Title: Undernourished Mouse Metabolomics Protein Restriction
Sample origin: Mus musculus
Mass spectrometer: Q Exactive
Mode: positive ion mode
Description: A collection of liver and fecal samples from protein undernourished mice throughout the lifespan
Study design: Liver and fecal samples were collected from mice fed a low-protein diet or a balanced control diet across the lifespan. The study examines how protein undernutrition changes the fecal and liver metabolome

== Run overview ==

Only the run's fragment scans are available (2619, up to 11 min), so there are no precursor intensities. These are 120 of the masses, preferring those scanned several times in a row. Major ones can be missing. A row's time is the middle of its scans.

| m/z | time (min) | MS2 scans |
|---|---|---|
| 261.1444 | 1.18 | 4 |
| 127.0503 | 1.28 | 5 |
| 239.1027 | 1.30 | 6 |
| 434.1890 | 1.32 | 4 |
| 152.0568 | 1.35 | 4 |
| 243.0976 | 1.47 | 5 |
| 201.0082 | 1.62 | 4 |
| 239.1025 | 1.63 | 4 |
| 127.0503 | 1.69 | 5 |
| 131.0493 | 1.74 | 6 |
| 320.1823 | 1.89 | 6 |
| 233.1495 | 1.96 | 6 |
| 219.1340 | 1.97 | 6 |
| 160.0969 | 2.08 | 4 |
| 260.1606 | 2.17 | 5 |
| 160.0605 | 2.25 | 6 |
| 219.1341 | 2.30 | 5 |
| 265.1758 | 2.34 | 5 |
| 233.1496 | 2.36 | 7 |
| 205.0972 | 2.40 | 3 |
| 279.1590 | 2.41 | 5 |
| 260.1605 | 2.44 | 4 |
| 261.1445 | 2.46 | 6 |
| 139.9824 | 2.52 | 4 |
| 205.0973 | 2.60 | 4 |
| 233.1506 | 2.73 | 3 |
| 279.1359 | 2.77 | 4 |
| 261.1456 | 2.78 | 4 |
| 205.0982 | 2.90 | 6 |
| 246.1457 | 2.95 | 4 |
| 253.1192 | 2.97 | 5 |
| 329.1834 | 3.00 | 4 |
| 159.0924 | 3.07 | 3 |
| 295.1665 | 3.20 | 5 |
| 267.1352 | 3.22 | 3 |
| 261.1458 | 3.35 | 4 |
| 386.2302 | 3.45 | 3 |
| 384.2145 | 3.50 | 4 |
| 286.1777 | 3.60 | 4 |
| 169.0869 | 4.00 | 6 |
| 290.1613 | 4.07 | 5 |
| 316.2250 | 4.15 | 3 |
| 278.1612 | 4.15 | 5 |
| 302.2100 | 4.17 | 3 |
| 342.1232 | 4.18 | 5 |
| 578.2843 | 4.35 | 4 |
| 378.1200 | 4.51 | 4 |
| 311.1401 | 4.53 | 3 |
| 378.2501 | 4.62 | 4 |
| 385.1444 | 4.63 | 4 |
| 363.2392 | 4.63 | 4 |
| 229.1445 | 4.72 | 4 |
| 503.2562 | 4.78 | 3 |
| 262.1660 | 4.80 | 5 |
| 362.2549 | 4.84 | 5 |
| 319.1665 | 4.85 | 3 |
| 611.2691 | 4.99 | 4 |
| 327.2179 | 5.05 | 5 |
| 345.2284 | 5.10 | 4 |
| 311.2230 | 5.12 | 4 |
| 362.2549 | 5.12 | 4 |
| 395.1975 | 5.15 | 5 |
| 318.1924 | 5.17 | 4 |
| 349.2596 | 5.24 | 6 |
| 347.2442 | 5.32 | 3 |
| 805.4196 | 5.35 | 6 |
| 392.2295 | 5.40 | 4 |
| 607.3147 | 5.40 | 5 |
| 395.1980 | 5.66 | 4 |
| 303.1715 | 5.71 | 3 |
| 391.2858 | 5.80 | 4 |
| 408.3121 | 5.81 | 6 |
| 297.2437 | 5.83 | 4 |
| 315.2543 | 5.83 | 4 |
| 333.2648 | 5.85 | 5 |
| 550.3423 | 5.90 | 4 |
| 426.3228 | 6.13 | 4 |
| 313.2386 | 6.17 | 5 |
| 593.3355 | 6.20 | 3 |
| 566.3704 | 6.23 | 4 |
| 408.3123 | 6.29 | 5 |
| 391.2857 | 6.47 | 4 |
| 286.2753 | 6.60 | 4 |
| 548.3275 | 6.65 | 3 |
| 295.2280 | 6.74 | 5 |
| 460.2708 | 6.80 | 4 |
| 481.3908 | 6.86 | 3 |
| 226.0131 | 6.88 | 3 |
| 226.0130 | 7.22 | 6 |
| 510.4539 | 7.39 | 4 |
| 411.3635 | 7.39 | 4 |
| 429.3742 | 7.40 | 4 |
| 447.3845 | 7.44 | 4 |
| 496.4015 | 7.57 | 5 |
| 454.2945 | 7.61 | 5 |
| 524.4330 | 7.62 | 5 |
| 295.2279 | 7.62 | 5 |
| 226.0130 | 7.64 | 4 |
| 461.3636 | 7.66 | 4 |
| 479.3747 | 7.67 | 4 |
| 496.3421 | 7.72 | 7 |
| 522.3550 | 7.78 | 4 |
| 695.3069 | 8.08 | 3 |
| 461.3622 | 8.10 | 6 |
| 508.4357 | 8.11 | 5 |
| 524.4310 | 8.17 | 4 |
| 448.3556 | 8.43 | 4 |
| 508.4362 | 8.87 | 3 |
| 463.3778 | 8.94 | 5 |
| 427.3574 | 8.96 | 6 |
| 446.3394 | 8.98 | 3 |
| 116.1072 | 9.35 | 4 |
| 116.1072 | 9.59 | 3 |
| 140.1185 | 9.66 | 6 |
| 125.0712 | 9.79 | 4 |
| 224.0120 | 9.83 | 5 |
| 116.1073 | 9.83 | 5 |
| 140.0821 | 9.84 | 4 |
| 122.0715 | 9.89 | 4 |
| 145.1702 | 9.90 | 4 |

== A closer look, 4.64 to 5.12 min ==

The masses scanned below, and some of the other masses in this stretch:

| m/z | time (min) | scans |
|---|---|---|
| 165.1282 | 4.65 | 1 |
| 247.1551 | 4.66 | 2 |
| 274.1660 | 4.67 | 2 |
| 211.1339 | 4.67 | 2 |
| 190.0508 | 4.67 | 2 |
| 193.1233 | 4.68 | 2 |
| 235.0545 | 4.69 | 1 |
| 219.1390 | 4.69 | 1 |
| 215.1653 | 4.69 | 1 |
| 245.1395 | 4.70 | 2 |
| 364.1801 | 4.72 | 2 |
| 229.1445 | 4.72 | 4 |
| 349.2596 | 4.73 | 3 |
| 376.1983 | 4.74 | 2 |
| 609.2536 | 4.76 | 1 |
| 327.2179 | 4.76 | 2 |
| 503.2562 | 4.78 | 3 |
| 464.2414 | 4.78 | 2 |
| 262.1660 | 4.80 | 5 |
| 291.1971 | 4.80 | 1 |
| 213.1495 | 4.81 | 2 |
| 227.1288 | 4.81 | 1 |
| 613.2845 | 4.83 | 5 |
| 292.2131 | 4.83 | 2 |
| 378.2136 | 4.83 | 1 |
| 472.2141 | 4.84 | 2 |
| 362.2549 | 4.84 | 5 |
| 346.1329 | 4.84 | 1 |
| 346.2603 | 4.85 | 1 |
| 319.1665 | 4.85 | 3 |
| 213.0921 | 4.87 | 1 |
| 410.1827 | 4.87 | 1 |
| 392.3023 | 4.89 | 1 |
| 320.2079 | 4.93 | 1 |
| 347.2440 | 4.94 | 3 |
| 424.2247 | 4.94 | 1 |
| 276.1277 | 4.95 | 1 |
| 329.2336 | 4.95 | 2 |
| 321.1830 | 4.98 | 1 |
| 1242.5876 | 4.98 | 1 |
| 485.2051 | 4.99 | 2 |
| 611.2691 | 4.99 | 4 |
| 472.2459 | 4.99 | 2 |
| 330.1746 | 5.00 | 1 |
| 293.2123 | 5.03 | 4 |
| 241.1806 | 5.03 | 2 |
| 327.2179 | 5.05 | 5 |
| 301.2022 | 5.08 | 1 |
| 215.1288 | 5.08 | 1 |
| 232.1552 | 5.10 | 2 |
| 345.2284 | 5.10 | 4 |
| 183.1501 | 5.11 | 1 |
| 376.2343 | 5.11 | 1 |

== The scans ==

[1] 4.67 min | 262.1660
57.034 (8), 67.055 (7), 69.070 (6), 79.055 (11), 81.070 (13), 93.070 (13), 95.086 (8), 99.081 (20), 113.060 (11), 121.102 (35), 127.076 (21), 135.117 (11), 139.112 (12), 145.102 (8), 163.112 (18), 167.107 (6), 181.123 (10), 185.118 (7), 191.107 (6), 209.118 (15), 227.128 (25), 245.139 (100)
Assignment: Ion C12H24NO5+, likely [M+NH4]+ of C12H20O5; structure open. A better scan would help confirm this.
Peak assignments:
- 57.034 = C3H5O+
- 67.055 = C5H7+
- 69.070 = C5H9+
- 79.055 = C6H7+
- 81.070 = C6H9+
- 93.070 = C7H9+
- 95.086 = C7H11+
- 99.081 = C6H11O+
- 113.060 = C6H9O2+
- 121.102 = C9H13+
- 127.076 = C7H11O2+
- 135.117 = C10H15+
- 139.112 = C9H15O+
- 145.102 = C11H13+
- 163.112 = C11H15O+
- 167.107 = C10H15O2+
- 181.123 = C11H17O2+
- 185.118 = C10H17O3+
- 191.107 = C12H15O2+
- 209.118 = C12H17O3+
- 227.128 = C12H19O4+
- 245.139 = C12H21O5+

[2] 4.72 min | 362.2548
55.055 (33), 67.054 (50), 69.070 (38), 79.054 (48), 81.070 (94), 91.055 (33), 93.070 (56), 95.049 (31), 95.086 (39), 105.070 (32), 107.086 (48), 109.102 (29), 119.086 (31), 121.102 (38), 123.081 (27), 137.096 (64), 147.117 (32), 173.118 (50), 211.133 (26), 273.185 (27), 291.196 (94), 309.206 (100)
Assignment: Ion C18H36NO6+, likely [M+NH4]+ of C18H32O6; structure open. A better scan would help confirm this.
Chance of each structure for C18H32O6 [M+NH4]+:
- delta14-10-PhytoF, CCC(O)C=CC1OC(C(O)CCCCCCCC(=O)O)CC1O 11%
- delta14-9-PhytoF, CCC(O)C=CC(O)C1CC(O)C(CCCCCCCC(=O)O)O1 6%
- FA 18:2+4O, CCC(O)C1CC(O)C(C=CC(O)CCCCCCCC(=O)O)O1 5%
- delta10-13-PhytoF, CCC1OC(C(O)C=CC(O)CCCCCCCC(=O)O)CC1O 4%
- none of these 74%
Peak assignments:
- 55.055 = C4H7+
- 67.054 = C5H7+
- 69.070 = C5H9+
- 79.054 = C6H7+
- 81.070 = C6H9+
- 91.055 = C7H7+
- 93.070 = C7H9+
- 95.049 = C6H7O+
- 95.086 = C7H11+
- 105.070 = C8H9+
- 107.086 = C8H11+
- 109.102 = C8H13+
- 119.086 = C9H11+
- 121.102 = C9H13+
- 123.081 = C8H11O+
- 137.096 = C9H13O+
- 147.117 = C11H15+
- 173.118 = C9H17O3+
- 273.185 = C18H25O2+
- 291.196 = C18H27O3+
- 309.206 = C18H29O4+

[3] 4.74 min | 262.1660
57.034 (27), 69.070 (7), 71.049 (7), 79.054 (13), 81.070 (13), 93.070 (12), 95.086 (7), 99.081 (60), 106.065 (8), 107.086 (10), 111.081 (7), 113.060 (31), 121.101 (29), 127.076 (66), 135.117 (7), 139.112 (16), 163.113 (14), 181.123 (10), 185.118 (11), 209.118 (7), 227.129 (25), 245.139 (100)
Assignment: Ion C12H24NO5+, likely [M+NH4]+ of C12H20O5; structure open. A better scan would help confirm this.
Peak assignments:
- 57.034 = C3H5O+
- 69.070 = C5H9+
- 71.049 = C4H7O+
- 79.054 = C6H7+
- 81.070 = C6H9+
- 93.070 = C7H9+
- 95.086 = C7H11+
- 99.081 = C6H11O+
- 107.086 = C8H11+
- 111.081 = C7H11O+
- 113.060 = C6H9O2+
- 121.101 = C9H13+
- 127.076 = C7H11O2+
- 135.117 = C10H15+
- 139.112 = C9H15O+
- 163.113 = C11H15O+
- 181.123 = C11H17O2+
- 185.118 = C10H17O3+
- 209.118 = C12H17O3+
- 227.129 = C12H19O4+
- 245.139 = C12H21O5+

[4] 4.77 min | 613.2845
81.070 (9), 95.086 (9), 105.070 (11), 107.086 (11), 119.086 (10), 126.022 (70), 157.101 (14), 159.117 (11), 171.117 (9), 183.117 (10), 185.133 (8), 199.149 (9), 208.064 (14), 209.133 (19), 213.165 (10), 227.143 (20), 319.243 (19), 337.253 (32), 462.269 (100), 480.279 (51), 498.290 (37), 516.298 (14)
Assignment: Tentatively 3-Sulfocholyltaurine, CC(CCC(=O)NCCS(=O)(=O)O)C1CCC2C3C(O)CC4CC(OS(=O)(=O)O)CCC4(C)C3CC(O)C12C or a related isomer (C26H45NO10S2, [M+NH4]+).
Chance of each structure for C26H45NO10S2 [M+NH4]+:
- 3-Sulfocholyltaurine, CC(CCC(=O)NCCS(=O)(=O)O)C1CCC2C3C(O)CC4CC(OS(=O)(=O)O)CCC4(C)C3CC(O)C12C 26%
- CC(CCC(=O)NCCS(=O)(=O)O)C1CCC2C3C(OS(=O)(=O)O)CC4CC(O)CCC4(C)C3CC(O)C12C 16%
- none of these 58%
Peak assignments:
- 81.070 = C6H9+
- 95.086 = C7H11+
- 105.070 = C8H9+
- 107.086 = C8H11+
- 119.086 = C9H11+
- 126.022 = C2H8NO3S+
- 157.101 = C12H13+
- 159.117 = C12H15+
- 171.117 = C13H15+
- 183.117 = C14H15+
- 185.133 = C14H17+
- 199.149 = C15H19+
- 208.064 = C7H14NO4S+
- 213.165 = C16H21+
- 227.143 = C16H19O+
- 498.290 = C23H48NO6S2+
- 516.298 = C26H46NO7S+

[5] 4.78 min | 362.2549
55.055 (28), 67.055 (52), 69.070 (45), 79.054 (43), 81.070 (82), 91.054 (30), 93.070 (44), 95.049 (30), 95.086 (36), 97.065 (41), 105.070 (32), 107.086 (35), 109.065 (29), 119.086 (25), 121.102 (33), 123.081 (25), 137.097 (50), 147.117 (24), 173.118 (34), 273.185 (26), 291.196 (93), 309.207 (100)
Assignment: Ion C18H36NO6+, likely [M+NH4]+ of C18H32O6; structure open.
Chance of each structure for C18H32O6 [M+NH4]+:
- delta14-10-PhytoF, CCC(O)C=CC1OC(C(O)CCCCCCCC(=O)O)CC1O 12%
- delta14-9-PhytoF, CCC(O)C=CC(O)C1CC(O)C(CCCCCCCC(=O)O)O1 6%
- FA 18:2+4O, CCC(O)C1CC(O)C(C=CC(O)CCCCCCCC(=O)O)O1 6%
- delta10-13-PhytoF, CCC1OC(C(O)C=CC(O)CCCCCCCC(=O)O)CC1O 5%
- none of these 71%
Peak assignments:
- 55.055 = C4H7+
- 67.055 = C5H7+
- 69.070 = C5H9+
- 79.054 = C6H7+
- 81.070 = C6H9+
- 91.054 = C7H7+
- 93.070 = C7H9+
- 95.049 = C6H7O+
- 95.086 = C7H11+
- 97.065 = C6H9O+
- 105.070 = C8H9+
- 107.086 = C8H11+
- 109.065 = C7H9O+
- 119.086 = C9H11+
- 121.102 = C9H13+
- 123.081 = C8H11O+
- 137.097 = C9H13O+
- 147.117 = C11H15+
- 173.118 = C9H17O3+
- 273.185 = C18H25O2+
- 291.196 = C18H27O3+
- 309.207 = C18H29O4+

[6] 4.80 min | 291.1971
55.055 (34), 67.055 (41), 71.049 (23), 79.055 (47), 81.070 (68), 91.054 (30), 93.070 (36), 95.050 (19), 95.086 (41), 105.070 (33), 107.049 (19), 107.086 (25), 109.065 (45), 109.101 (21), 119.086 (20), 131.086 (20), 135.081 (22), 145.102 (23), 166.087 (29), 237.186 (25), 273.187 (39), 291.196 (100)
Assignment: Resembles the [M+H-H2O]+ spectrum of FA 18:3;O2 (m/z 293.2111); the precursor differs by -H2. That gives C18H27O3+. The link is tentative.
Peak assignments:
- 55.055 = C4H7+
- 67.055 = C5H7+
- 71.049 = C4H7O+
- 79.055 = C6H7+
- 81.070 = C6H9+
- 91.054 = C7H7+
- 93.070 = C7H9+
- 95.050 = C6H7O+
- 95.086 = C7H11+
- 105.070 = C8H9+
- 107.049 = C7H7O+
- 107.086 = C8H11+
- 109.065 = C7H9O+
- 109.101 = C8H13+
- 119.086 = C9H11+
- 131.086 = C10H11+
- 135.081 = C9H11O+
- 145.102 = C11H13+
- 273.187 = C18H25O2+
- 291.196 = C18H27O3+ (precursor)

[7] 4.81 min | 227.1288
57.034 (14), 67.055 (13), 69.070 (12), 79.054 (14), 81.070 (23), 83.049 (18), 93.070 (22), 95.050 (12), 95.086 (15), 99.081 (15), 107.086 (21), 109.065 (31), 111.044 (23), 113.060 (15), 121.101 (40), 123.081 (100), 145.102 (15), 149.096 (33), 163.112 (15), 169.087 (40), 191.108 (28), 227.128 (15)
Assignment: Comes out with scan 1, and the two masses fit one molecule, C12H20O5, as [M+NH4]+ there and [M+H-H2O]+ here. The ion is then C12H19O4+.
Peak assignments:
- 57.034 = C3H5O+
- 67.055 = C5H7+
- 69.070 = C5H9+
- 79.054 = C6H7+
- 81.070 = C6H9+
- 83.049 = C5H7O+
- 93.070 = C7H9+
- 95.050 = C6H7O+
- 95.086 = C7H11+
- 99.081 = C6H11O+
- 107.086 = C8H11+
- 109.065 = C7H9O+
- 111.044 = C6H7O2+
- 113.060 = C6H9O2+
- 121.101 = C9H13+
- 123.081 = C8H11O+
- 145.102 = C11H13+
- 149.096 = C10H13O+
- 163.112 = C11H15O+
- 169.087 = C9H13O3+
- 191.108 = C12H15O2+
- 227.128 = C12H19O4+ (precursor)

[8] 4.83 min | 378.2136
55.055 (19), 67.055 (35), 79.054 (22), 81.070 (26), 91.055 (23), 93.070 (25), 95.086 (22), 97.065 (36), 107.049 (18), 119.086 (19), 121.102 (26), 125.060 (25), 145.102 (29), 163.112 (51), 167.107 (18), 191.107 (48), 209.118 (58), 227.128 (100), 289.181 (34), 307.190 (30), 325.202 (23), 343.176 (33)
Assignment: Ion C17H32NO8+, likely [M+NH4]+ of C17H28O8; structure open.
Peak assignments:
- 55.055 = C4H7+
- 67.055 = C5H7+
- 79.054 = C6H7+
- 81.070 = C6H9+
- 91.055 = C7H7+
- 93.070 = C7H9+
- 95.086 = C7H11+
- 97.065 = C6H9O+
- 107.049 = C7H7O+
- 119.086 = C9H11+
- 121.102 = C9H13+
- 125.060 = C7H9O2+
- 145.102 = C11H13+
- 163.112 = C11H15O+
- 167.107 = C10H15O2+
- 191.107 = C12H15O2+
- 227.128 = C12H19O4+
- 343.176 = C17H27O7+

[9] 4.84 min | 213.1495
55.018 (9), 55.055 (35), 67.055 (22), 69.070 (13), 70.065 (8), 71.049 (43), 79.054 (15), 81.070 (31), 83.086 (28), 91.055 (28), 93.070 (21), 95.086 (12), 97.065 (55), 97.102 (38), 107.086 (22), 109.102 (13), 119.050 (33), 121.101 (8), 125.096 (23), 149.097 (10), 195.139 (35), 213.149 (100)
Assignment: The ion is best explained as C12H21O3+.
Peak assignments:
- 55.018 = C3H3O+
- 55.055 = C4H7+
- 67.055 = C5H7+
- 69.070 = C5H9+
- 71.049 = C4H7O+
- 79.054 = C6H7+
- 81.070 = C6H9+
- 83.086 = C6H11+
- 91.055 = C7H7+
- 93.070 = C7H9+
- 95.086 = C7H11+
- 97.065 = C6H9O+
- 97.102 = C7H13+
- 107.086 = C8H11+
- 109.102 = C8H13+
- 121.101 = C9H13+
- 125.096 = C8H13O+
- 149.097 = C10H13O+
- 195.139 = C12H19O2+
- 213.149 = C12H21O3+ (precursor)

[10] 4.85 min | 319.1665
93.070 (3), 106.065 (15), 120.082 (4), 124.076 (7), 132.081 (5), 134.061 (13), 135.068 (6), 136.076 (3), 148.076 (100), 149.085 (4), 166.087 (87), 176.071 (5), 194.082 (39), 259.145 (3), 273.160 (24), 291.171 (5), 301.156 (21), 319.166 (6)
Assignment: Ion C17H23N2O4+, likely [M+H]+ of C17H22N2O4; structure open.
Peak assignments:
- 106.065 = C7H8N+
- 124.076 = C7H10NO+
- 132.081 = C9H10N+
- 134.061 = C8H8NO+
- 148.076 = C9H10NO+
- 166.087 = C9H12NO2+
- 176.071 = C10H10NO2+
- 194.082 = C10H12NO3+
- 273.160 = C16H21N2O2+
- 291.171 = C16H23N2O3+
- 301.156 = C17H21N2O3+
- 319.166 = C17H23N2O4+ (precursor)

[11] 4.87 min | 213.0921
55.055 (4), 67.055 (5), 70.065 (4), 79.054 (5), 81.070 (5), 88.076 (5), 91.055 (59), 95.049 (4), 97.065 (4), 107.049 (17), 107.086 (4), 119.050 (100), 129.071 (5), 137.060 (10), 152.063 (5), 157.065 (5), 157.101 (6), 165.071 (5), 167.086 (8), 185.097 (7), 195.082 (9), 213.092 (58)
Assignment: Ion formula C14H13O2+; adduct and structure open.
Peak assignments:
- 55.055 = C4H7+
- 67.055 = C5H7+
- 79.054 = C6H7+
- 81.070 = C6H9+
- 91.055 = C7H7+
- 95.049 = C6H7O+
- 97.065 = C6H9O+
- 107.049 = C7H7O+
- 119.050 = C8H7O+
- 129.071 = C10H9+
- 137.060 = C8H9O2+
- 157.065 = C11H9O+
- 157.101 = C12H13+
- 165.071 = C13H9+
- 167.086 = C13H11+
- 185.097 = C13H13O+
- 195.082 = C14H11O+
- 213.092 = C14H13O2+ (precursor)

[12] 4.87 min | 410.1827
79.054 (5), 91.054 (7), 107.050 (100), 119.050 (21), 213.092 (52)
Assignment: Ion C20H28NO8+, likely [M+NH4]+ of C20H24O8; structure open.
Peak assignments:
- 79.054 = C6H7+
- 91.054 = C7H7+
- 107.050 = C7H7O+
- 119.050 = C8H7O+
- 213.092 = C14H13O2+

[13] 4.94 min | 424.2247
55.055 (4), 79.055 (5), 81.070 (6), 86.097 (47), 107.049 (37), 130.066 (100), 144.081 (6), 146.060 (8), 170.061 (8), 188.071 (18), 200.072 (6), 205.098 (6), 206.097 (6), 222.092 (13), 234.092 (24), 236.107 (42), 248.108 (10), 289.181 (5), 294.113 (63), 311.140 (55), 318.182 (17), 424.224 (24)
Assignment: Ion C24H30N3O4+, likely [M+H]+ of C24H29N3O4; structure open. Class: Carboxylic acids and derivatives.
Peak assignments:
- 55.055 = C4H7+
- 79.055 = C6H7+
- 81.070 = C6H9+
- 86.097 = C5H12N+
- 107.049 = C7H7O+
- 130.066 = C9H8N+
- 144.081 = C10H10N+
- 146.060 = C9H8NO+
- 170.061 = C11H8NO+
- 188.071 = C11H10NO2+
- 200.072 = C12H10NO2+
- 205.098 = C11H13N2O2+
- 206.097 = C15H12N+
- 222.092 = C15H12NO+
- 234.092 = C16H12NO+
- 236.107 = C16H14NO+
- 248.108 = C17H14NO+
- 289.181 = C18H25O3+
- 294.113 = C18H16NO3+
- 311.140 = C18H19N2O3+
- 318.182 = C17H24N3O3+
- 424.224 = C24H30N3O4+ (precursor)

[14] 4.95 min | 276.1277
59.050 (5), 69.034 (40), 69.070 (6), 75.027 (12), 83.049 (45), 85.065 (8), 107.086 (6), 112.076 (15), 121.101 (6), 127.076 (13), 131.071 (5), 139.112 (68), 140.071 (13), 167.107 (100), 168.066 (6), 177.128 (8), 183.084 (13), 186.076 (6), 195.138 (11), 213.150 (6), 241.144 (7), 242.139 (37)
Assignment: Tentative composition C12H22NO4S+.
Chance of each structure for C12H21NO4S [M+H]+:
- CC(C)C(C)C(=O)CC(CSCC(N)=O)C(=O)O 14%
- none of these 86%
Peak assignments:
- 59.050 = C3H7O+
- 69.034 = C4H5O+
- 69.070 = C5H9+
- 75.027 = C3H7S+
- 83.049 = C5H7O+
- 85.065 = C5H9O+
- 107.086 = C8H11+
- 112.076 = C6H10NO+
- 121.101 = C9H13+
- 127.076 = C7H11O2+
- 131.071 = C6H11O3+
- 139.112 = C9H15O+
- 140.071 = C7H10NO2+
- 167.107 = C10H15O2+
- 168.066 = C8H10NO3+
- 177.128 = C12H17O+
- 183.084 = C10H15OS+
- 186.076 = C8H12NO4+
- 195.138 = C12H19O2+
- 213.150 = C12H21O3+
- 242.139 = C12H20NO4+

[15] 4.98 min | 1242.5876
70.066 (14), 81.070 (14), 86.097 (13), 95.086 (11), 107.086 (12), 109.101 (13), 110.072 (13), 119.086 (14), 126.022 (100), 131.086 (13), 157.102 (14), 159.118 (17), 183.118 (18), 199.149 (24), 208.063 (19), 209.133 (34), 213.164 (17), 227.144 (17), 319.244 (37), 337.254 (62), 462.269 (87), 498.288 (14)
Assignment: By mass alone: 159.118 C12H15+, 157.102 C12H13+, 131.086 C10H11+, 119.086 C9H11+, 107.086 C8H11+, 95.086 C7H11+, 86.097 C5H12N+, 81.070 C6H9+, 70.066 C4H8N+. No formula scored well. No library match.

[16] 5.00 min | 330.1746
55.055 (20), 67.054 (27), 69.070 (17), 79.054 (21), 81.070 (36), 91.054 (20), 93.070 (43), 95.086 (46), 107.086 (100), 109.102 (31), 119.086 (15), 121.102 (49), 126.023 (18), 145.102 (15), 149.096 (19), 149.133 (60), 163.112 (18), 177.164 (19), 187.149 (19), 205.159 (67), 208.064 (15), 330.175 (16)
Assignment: Candidate ion formulas, none certain: C16H28NO4S+, score 0.51. The first would be C16H27NO4S as [M+H]+. If C16H28NO4S+: assigned ions: 208.064 C7H14NO4S+, 205.159 C14H21O+, 187.149 C14H19+, 177.164 C13H21+, 163.112 C11H15O+, 149.133 C11H17+, 149.096 C10H13O+, 145.102 C11H13+, 126.023 C2H8NO3S+, 121.102 C9H13+, 119.086 C9H11+, 109.102 C8H13+, 107.086 C8H11+, 95.086 C7H11+, 93.070 C7H9+, 91.054 C7H7+, 81.070 C6H9+, 79.054 C6H7+, 69.070 C5H9+, 67.054 C5H7+, 55.055 C4H7+. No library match. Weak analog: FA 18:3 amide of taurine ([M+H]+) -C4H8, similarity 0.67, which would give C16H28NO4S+.

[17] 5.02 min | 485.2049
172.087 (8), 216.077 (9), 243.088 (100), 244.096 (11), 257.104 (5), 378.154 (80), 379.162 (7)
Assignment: Candidate ion formulas, none certain: C23H33O11+, score 0.16. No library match.

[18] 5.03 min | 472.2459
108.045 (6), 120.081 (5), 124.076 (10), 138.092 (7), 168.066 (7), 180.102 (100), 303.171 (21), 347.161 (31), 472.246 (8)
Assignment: Tentative composition C25H34N3O6+. A better scan would help confirm this.
Peak assignments:
- 108.045 = C6H6NO+
- 120.081 = C8H10N+
- 124.076 = C7H10NO+
- 138.092 = C8H12NO+
- 168.066 = C8H10NO3+
- 180.102 = C10H14NO2+
- 303.171 = C17H23N2O3+
- 347.161 = C18H23N2O5+
- 472.246 = C25H34N3O6+ (precursor)

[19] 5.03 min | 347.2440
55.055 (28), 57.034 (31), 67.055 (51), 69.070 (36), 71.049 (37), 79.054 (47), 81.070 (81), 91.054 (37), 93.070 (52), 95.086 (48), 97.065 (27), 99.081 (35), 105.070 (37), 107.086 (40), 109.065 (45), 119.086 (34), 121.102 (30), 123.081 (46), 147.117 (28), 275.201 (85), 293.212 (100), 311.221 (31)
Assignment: A weak lead: FA 18:1;O4, C18H34O6, [M+H]+.
Peak assignments:
- 55.055 = C4H7+
- 57.034 = C3H5O+
- 67.055 = C5H7+
- 69.070 = C5H9+
- 71.049 = C4H7O+
- 79.054 = C6H7+
- 81.070 = C6H9+
- 91.054 = C7H7+
- 93.070 = C7H9+
- 95.086 = C7H11+
- 97.065 = C6H9O+
- 99.081 = C6H11O+
- 105.070 = C8H9+
- 107.086 = C8H11+
- 109.065 = C7H9O+
- 119.086 = C9H11+
- 121.102 = C9H13+
- 123.081 = C8H11O+
- 147.117 = C11H15+
- 275.201 = C18H27O2+
- 293.212 = C18H29O3+
- 311.221 = C18H31O4+

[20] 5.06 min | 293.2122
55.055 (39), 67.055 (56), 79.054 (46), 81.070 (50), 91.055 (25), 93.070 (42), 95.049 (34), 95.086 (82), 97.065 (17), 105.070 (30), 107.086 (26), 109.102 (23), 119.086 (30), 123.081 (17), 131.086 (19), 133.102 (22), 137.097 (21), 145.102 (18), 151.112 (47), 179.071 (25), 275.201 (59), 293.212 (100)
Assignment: Ion formula C18H29O3+; adduct and structure open. Class: Fatty Acyls.
Peak assignments:
- 55.055 = C4H7+
- 67.055 = C5H7+
- 79.054 = C6H7+
- 81.070 = C6H9+
- 91.055 = C7H7+
- 93.070 = C7H9+
- 95.049 = C6H7O+
- 95.086 = C7H11+
- 97.065 = C6H9O+
- 105.070 = C8H9+
- 107.086 = C8H11+
- 109.102 = C8H13+
- 119.086 = C9H11+
- 123.081 = C8H11O+
- 131.086 = C10H11+
- 133.102 = C10H13+
- 137.097 = C9H13O+
- 145.102 = C11H13+
- 151.112 = C10H15O+
- 179.071 = C10H11O3+
- 275.201 = C18H27O2+
- 293.212 = C18H29O3+ (precursor)

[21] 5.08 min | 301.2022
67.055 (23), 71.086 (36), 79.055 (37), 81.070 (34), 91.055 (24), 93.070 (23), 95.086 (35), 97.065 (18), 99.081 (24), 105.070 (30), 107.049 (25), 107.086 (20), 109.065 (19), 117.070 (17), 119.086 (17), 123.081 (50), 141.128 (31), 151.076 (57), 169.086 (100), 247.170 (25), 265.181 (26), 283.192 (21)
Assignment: Ion C16H29O5+, likely [M+H]+ of C16H28O5; structure open.
Chance of each structure for C16H28O5 [M+H]+:
- CCCCCC(=O)CCC1C(O)CC(O)C1CCC(=O)O 10%
- none of these 90%
Peak assignments:
- 67.055 = C5H7+
- 71.086 = C5H11+
- 79.055 = C6H7+
- 81.070 = C6H9+
- 91.055 = C7H7+
- 93.070 = C7H9+
- 95.086 = C7H11+
- 97.065 = C6H9O+
- 99.081 = C6H11O+
- 105.070 = C8H9+
- 107.049 = C7H7O+
- 107.086 = C8H11+
- 109.065 = C7H9O+
- 117.070 = C9H9+
- 119.086 = C9H11+
- 123.081 = C8H11O+
- 141.128 = C9H17O+
- 151.076 = C9H11O2+
- 169.086 = C9H13O3+
- 247.170 = C16H23O2+
- 265.181 = C16H25O3+
- 283.192 = C16H27O4+

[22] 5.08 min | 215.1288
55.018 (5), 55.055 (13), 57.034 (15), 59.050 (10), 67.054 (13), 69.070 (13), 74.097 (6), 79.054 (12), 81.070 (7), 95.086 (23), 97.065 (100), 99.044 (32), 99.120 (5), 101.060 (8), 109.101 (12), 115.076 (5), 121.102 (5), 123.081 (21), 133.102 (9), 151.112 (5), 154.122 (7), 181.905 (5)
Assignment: Ion C11H19O4+, likely [M+H]+ of C11H18O4; structure open.
Peak assignments:
- 55.018 = C3H3O+
- 55.055 = C4H7+
- 57.034 = C3H5O+
- 59.050 = C3H7O+
- 67.054 = C5H7+
- 69.070 = C5H9+
- 79.054 = C6H7+
- 81.070 = C6H9+
- 95.086 = C7H11+
- 97.065 = C6H9O+
- 99.044 = C5H7O2+
- 101.060 = C5H9O2+
- 109.101 = C8H13+
- 115.076 = C6H11O2+
- 121.102 = C9H13+
- 123.081 = C8H11O+
- 133.102 = C10H13+
- 151.112 = C10H15O+

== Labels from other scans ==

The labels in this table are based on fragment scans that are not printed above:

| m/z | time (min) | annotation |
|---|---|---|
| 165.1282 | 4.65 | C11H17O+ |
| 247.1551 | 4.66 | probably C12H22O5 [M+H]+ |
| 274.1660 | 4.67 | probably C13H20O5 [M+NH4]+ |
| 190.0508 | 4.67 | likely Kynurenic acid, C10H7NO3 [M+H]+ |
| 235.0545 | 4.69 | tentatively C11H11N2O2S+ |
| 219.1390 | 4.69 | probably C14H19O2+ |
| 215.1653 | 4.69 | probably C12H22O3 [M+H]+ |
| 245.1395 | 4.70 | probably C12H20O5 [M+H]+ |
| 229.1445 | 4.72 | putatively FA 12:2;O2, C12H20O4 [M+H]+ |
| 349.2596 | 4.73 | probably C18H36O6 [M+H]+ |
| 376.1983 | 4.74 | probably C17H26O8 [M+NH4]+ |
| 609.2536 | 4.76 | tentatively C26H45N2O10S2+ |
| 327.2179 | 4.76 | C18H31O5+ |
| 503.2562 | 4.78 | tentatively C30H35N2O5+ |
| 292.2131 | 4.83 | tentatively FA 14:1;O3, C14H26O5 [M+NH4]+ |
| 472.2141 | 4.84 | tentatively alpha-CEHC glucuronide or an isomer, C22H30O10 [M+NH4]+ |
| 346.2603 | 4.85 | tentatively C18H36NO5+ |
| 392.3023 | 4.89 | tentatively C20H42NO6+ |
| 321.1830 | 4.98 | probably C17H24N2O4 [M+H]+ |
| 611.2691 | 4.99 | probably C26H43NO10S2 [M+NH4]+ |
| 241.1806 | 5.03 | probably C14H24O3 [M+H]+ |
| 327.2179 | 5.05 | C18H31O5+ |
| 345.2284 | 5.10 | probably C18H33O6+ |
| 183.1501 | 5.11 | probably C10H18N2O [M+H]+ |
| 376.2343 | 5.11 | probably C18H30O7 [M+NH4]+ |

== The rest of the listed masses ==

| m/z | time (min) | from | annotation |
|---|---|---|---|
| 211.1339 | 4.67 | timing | probably [M+H-H2O]+ of the molecule that gives 229.1445 (putatively FA 12:2;O2) |
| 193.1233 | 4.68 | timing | probably [M+H-2H2O]+ of the molecule that gives 229.1445 (putatively FA 12:2;O2) |
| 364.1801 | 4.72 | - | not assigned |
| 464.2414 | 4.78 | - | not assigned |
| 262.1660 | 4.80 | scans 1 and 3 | probably C12H20O5 [M+NH4]+ |
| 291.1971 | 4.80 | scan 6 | C18H27O3+ |
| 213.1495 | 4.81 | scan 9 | C12H21O3+ |
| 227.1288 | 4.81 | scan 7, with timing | probably [M+H-H2O]+ of the molecule that gives 262.1660 (C12H20O5) |
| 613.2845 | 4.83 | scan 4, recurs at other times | tentatively 3-Sulfocholyltaurine or an isomer, C26H45NO10S2 [M+NH4]+ (perhaps background, or a peak's tail) |
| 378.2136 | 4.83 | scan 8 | probably C17H28O8 [M+NH4]+ |
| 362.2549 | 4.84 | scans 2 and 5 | probably C18H32O6 [M+NH4]+ |
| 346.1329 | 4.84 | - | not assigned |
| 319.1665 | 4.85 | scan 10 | probably C17H22N2O4 [M+H]+ |
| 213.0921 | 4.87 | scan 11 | C14H13O2+ |
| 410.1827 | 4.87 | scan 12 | probably C20H24O8 [M+NH4]+ |
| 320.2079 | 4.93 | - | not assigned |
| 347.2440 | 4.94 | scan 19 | tentatively FA 18:1;O4, C18H34O6 [M+H]+ |
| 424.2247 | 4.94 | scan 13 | probably C24H29N3O4 [M+H]+ |
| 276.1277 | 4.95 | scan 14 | tentatively C12H22NO4S+ |
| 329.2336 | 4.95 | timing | probably [M+H-H2O]+ of the molecule that gives 347.2440 (tentatively FA 18:1;O4) |
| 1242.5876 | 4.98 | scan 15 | not assigned |
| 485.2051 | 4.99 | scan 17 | not assigned |
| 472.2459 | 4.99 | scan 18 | tentatively C25H34N3O6+ |
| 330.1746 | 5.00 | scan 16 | not assigned |
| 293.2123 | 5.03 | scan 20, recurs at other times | C18H29O3+ (perhaps background, or a peak's tail) |
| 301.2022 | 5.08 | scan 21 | probably C16H28O5 [M+H]+ |
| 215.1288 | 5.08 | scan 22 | probably C11H18O4 [M+H]+ |
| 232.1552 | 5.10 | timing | probably [M+NH4]+ of the molecule that gives 215.1288 (C11H18O4) |

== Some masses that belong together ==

- At 4.72 min, 3 masses probably come from one molecule, putatively FA 12:2;O2 (C12H20O4): 229.1445 [M+H]+, 211.1339 [M+H-H2O]+ and 193.1233 [M+H-2H2O]+.
- At 4.80 min, 2 masses probably come from one molecule, C12H20O5: 262.1660 [M+NH4]+ and 227.1288 [M+H-H2O]+.
- At 4.94 min, 2 masses probably come from one molecule, tentatively FA 18:1;O4 (C18H34O6): 347.2440 [M+H]+ and 329.2336 [M+H-H2O]+.
- At 5.08 min, 2 masses probably come from one molecule, C11H18O4: 215.1288 [M+H]+ and 232.1552 [M+NH4]+.